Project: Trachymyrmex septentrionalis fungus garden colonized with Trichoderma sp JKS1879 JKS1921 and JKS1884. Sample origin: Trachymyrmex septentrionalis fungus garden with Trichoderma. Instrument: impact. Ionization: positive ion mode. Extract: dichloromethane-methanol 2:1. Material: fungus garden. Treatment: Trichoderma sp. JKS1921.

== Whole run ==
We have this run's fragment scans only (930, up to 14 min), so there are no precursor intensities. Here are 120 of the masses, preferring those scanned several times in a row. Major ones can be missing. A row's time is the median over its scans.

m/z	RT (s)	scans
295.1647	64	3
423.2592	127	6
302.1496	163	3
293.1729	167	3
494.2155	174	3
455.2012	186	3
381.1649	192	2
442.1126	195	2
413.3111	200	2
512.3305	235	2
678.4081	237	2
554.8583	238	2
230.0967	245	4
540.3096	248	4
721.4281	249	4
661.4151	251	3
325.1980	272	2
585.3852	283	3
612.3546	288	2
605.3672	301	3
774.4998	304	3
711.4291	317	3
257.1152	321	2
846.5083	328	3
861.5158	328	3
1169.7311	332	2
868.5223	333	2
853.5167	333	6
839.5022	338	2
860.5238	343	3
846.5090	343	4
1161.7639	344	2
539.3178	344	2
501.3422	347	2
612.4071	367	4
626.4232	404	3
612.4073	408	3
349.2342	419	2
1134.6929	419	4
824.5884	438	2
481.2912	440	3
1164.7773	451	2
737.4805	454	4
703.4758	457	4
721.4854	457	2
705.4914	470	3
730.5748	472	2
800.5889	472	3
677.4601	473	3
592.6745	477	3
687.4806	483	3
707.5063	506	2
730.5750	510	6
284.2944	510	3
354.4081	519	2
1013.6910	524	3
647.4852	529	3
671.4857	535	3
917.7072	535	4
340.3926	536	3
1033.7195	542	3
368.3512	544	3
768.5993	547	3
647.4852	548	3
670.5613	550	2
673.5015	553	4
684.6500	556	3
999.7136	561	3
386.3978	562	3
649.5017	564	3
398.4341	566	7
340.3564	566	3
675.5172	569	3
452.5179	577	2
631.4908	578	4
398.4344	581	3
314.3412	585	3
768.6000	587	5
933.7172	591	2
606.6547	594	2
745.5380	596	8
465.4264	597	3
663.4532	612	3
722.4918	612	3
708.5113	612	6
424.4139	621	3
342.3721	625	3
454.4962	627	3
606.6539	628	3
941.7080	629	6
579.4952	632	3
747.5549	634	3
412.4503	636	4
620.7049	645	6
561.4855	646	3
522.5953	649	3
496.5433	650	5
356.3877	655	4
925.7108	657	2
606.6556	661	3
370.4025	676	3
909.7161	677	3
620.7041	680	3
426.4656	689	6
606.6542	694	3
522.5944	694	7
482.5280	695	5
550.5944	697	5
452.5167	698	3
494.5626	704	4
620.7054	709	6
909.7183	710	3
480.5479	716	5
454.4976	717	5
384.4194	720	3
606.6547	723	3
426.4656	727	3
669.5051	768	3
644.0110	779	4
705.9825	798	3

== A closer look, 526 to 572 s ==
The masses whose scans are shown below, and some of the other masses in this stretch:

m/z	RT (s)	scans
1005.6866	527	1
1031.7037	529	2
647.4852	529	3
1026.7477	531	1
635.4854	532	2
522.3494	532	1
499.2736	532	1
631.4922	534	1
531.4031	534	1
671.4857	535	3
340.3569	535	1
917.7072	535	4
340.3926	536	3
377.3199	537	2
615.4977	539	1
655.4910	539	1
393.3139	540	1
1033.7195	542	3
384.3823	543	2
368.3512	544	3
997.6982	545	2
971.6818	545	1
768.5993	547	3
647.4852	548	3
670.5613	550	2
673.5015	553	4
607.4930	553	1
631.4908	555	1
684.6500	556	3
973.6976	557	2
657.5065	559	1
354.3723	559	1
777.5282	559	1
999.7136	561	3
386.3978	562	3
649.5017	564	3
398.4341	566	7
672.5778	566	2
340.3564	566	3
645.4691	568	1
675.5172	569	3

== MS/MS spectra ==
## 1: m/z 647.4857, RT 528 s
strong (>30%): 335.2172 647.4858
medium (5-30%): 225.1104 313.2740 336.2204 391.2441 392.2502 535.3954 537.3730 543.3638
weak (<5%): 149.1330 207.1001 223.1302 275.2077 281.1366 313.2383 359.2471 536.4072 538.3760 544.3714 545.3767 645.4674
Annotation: Ion formula probably C37H68NaO7+. This scan alone may not settle the call.

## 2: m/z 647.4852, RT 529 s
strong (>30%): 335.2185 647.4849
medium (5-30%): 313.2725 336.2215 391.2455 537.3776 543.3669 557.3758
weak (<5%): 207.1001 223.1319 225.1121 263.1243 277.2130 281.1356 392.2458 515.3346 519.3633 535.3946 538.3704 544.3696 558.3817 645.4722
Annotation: Ion formula probably C37H68NaO7+. Estimated probability 0.78.
Annotated peaks:
207.1001 C10H16NaO3+
223.1319 C11H20NaO3+
335.2185 C18H32NaO4+
391.2455 C21H36NaO5+
647.4849 C37H68NaO7+ (precursor)

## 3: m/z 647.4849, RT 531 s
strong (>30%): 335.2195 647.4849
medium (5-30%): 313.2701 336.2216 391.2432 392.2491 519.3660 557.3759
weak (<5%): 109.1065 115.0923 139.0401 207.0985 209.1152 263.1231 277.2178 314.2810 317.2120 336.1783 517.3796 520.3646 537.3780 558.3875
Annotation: Ion formula probably C37H68NaO7+. This scan alone may not settle the call.

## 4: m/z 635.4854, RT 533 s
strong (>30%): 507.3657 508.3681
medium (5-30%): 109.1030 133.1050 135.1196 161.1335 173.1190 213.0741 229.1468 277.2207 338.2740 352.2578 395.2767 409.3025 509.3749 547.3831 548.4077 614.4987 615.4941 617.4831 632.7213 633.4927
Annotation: Small ions: 161.1335 C12H17+, 109.1030 C8H13+. Formula: undetermined. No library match.

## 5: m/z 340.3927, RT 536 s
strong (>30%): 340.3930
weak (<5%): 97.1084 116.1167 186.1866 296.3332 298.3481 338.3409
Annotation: Ion formula probably C23H50N+.

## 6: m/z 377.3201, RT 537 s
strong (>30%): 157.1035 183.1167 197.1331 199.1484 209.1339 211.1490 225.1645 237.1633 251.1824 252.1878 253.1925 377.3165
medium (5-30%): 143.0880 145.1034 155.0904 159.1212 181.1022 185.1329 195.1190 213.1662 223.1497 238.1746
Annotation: Ion formula probably C28H41+. Estimated probability 0.73.
Annotated peaks:
181.1022 C14H13+
183.1167 C14H15+
185.1329 C14H17+
195.1190 C15H15+
197.1331 C15H17+
199.1484 C15H19+
209.1339 C16H17+
211.1490 C16H19+
213.1662 C16H21+
223.1497 C17H19+
225.1645 C17H21+
237.1633 C18H21+
238.1746 C18H22+•
251.1824 C19H23+
252.1878 C19H24+•
Structure candidates, most likely first:
CC(C)C(C)C=CC(C)C1CC=C2C3=C(CCC21C)C1(C)CCC(O)CC1=CC3 as [M+H-H2O]+, p=0.08
CC(C)C(C)C=CC(C)C1CCC2C3=CC=C4C=CCCC4(C)C3=CCC21C as [M+H]+, p=0.07
none of these, p=0.85

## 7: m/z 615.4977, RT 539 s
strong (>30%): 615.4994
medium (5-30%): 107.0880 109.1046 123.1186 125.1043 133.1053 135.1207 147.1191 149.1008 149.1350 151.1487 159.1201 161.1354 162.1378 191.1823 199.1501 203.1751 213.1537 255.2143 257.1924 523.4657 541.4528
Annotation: Ion formula probably C39H67O5+. This scan alone may not settle the call. Some main peaks are unassigned, so the spectrum may be mixed.

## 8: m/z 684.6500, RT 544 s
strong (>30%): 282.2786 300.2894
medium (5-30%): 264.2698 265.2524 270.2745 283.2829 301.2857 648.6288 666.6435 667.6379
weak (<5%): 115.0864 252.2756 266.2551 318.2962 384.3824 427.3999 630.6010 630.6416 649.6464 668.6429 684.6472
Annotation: A weak lead: Cer 42:0;O4, C42H85NO5, [M+H]+. Estimated probability 0.52.
Annotated peaks:
264.2698 C18H34N+
265.2524 C18H33O+
282.2786 C18H36NO+
300.2894 C18H38NO2+
648.6288 C42H82NO3+
666.6435 C42H84NO4+
684.6472 C42H86NO5+ (precursor)

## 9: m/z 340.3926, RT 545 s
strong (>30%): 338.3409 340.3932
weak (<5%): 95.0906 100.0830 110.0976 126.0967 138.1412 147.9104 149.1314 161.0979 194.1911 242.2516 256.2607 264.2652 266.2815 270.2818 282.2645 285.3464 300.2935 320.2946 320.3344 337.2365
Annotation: Ion formula probably C23H50N+. This scan alone may not settle the call.

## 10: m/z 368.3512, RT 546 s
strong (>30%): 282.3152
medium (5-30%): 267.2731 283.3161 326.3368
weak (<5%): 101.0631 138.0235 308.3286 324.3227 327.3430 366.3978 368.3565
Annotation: Ion formula C23H46NO2+; adduct and structure open. This scan alone may not settle the call. Estimated probability 0.91.
Annotated peaks:
282.3152 C19H40N+
368.3565 C23H46NO2+ (precursor)

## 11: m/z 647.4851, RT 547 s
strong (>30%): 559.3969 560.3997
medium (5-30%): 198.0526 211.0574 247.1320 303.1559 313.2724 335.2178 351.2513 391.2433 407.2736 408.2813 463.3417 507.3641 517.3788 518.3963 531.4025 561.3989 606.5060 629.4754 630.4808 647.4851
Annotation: Ion formula probably C37H68NaO7+.
Annotated peaks:
198.0526 C9H10O5+•
211.0574 C8H12NaO5+
247.1320 C13H20NaO3+
303.1559 C16H24NaO4+
351.2513 C19H36NaO4+
531.4025 C31H56NaO5+
559.3969 C32H56NaO6+
629.4754 C37H66NaO6+
647.4851 C37H68NaO7+ (precursor)

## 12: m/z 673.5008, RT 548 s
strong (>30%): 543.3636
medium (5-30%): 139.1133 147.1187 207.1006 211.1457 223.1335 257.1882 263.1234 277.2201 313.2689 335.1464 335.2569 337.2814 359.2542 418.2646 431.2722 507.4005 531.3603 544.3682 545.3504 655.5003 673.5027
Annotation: Small ions: 147.1187 C11H15+, 139.1133 C9H15O+. Formula: undetermined. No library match.

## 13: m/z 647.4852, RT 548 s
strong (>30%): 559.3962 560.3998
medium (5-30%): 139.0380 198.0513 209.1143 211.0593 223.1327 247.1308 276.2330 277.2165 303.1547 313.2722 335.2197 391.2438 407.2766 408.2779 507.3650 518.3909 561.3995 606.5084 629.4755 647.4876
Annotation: Ion formula probably C37H68NaO7+.
Annotated peaks:
139.0380 C5H8NaO3+
209.1143 C10H18NaO3+
211.0593 C8H12NaO5+
247.1308 C13H20NaO3+
335.2197 C18H32NaO4+
407.2766 C22H40NaO5+
507.3650 C28H52NaO6+
559.3962 C32H56NaO6+
629.4755 C37H66NaO6+
647.4876 C37H68NaO7+ (precursor)

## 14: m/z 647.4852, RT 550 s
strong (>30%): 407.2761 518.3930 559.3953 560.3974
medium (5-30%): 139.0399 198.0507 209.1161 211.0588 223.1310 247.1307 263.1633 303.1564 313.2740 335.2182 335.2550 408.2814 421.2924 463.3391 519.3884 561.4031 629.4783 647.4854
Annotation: Ion formula probably C37H68NaO7+. Estimated probability 0.68.
Annotated peaks:
139.0399 C7H7O3+
209.1161 C10H18NaO3+
211.0588 C8H12NaO5+
223.1310 C11H20NaO3+
247.1307 C13H20NaO3+
263.1633 C14H24NaO3+
303.1564 C16H24NaO4+
313.2740 C19H37O3+
335.2550 C19H36NaO3+
407.2761 C22H40NaO5+
421.2924 C23H42NaO5+
463.3391 C26H48NaO5+
629.4783 C37H66NaO6+
647.4854 C37H68NaO7+ (precursor)

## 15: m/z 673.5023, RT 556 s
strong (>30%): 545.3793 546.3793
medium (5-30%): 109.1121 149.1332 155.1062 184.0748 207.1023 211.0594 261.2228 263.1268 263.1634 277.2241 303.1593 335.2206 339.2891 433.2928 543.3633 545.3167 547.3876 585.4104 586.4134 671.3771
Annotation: Small ions: 149.1332 C11H17+. Formula: undetermined. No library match.

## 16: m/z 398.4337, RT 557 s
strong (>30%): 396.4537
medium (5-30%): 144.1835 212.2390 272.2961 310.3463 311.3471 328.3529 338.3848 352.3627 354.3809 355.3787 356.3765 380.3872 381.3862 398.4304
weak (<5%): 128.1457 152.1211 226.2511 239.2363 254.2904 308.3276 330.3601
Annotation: Ion formula probably C26H56NO+. This scan alone may not settle the call. Some main peaks are unassigned, so the spectrum may be mixed.

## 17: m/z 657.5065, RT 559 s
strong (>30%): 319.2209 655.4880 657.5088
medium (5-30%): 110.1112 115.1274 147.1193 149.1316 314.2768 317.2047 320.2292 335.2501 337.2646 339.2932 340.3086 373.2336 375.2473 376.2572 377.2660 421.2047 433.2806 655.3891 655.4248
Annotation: Ion formula C39H70NaO6+; adduct and structure open. This scan alone may not settle the call.

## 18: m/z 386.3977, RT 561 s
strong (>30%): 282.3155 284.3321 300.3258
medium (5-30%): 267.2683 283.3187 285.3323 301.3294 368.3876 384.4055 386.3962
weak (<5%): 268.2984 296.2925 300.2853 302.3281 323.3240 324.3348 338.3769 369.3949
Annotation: Likely formula C24H51NO2 ([M+H]+, ion C24H52NO2+). Estimated probability 0.72.
Annotated peaks:
282.3155 C19H40N+
284.3321 C19H42N+
300.3258 C19H42NO+

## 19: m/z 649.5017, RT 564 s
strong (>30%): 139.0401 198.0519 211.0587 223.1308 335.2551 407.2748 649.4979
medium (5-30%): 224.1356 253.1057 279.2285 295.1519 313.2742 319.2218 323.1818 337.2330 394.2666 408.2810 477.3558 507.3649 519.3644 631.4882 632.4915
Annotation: Ion formula probably C37H70NaO7+.
Annotated peaks:
139.0401 C7H7O3+
211.0587 C8H12NaO5+
223.1308 C11H20NaO3+
253.1057 C11H18NaO5+
313.2742 C19H37O3+
335.2551 C19H36NaO3+
477.3558 C27H50NaO5+
507.3649 C28H52NaO6+
519.3644 C29H52NaO6+
649.4979 C37H70NaO7+ (precursor)

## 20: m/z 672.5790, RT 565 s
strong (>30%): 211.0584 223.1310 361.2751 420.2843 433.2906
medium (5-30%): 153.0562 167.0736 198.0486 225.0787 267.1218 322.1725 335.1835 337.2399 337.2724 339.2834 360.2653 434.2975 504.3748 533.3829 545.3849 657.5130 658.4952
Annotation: Small ions: 153.0562 C8H9O3+. Formula: undetermined. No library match.

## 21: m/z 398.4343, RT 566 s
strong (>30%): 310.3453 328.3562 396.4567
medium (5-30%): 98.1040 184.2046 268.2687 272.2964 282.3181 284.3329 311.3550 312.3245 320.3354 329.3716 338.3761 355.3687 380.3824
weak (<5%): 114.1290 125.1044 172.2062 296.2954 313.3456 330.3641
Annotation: Ion formula probably C26H56NO+. This scan alone may not settle the call.

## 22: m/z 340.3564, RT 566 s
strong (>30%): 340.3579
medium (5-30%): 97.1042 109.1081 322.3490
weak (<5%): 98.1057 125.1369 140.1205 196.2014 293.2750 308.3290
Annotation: Ion formula probably C22H46NO+.

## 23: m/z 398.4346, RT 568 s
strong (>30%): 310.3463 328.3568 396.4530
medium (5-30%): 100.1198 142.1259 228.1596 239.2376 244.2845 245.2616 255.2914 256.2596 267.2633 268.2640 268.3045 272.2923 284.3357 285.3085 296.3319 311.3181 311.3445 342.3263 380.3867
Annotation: Ion formula probably C26H56NO+. This scan alone may not settle the call.

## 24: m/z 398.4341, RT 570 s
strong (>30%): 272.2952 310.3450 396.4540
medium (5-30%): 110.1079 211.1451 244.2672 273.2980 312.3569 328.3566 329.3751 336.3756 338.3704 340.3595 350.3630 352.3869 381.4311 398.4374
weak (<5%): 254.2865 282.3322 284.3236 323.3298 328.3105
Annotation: Ion formula probably C26H56NO+. This scan alone may not settle the call.

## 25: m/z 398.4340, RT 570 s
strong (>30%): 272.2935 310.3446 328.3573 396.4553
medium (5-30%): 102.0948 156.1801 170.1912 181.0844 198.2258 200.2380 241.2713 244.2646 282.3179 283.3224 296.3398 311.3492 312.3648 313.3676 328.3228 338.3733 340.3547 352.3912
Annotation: Ion formula probably C26H56NO+. This scan alone may not settle the call.

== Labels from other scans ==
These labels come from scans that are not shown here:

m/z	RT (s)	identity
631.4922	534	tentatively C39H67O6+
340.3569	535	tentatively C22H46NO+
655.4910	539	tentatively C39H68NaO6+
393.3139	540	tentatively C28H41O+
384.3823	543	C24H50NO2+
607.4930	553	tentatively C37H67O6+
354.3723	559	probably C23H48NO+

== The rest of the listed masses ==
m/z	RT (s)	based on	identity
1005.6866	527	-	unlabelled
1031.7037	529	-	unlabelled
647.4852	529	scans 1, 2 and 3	tentatively C37H68NaO7+
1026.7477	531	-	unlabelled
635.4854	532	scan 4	unlabelled
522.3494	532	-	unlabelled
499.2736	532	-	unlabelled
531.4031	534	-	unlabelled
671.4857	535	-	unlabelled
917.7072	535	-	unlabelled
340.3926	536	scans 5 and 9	tentatively C23H50N+
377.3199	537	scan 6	tentatively C28H41+
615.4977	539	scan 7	tentatively C39H67O5+ (the spectrum may be mixed)
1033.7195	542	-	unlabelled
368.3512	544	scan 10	probably C23H46NO2+
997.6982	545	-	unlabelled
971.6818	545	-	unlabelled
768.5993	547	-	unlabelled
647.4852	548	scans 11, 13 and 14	tentatively C37H68NaO7+
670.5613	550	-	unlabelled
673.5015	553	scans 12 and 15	unlabelled
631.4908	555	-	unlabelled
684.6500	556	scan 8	tentatively Cer 42:0;O4, C42H85NO5 [M+H]+
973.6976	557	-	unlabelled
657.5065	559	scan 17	probably C39H70NaO6+
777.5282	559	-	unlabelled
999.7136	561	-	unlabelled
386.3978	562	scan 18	probably C24H51NO2 [M+H]+
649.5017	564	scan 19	tentatively C37H70NaO7+
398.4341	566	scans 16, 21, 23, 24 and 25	tentatively C26H56NO+ (the spectrum may be mixed)
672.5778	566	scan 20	unlabelled
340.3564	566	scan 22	tentatively C22H46NO+
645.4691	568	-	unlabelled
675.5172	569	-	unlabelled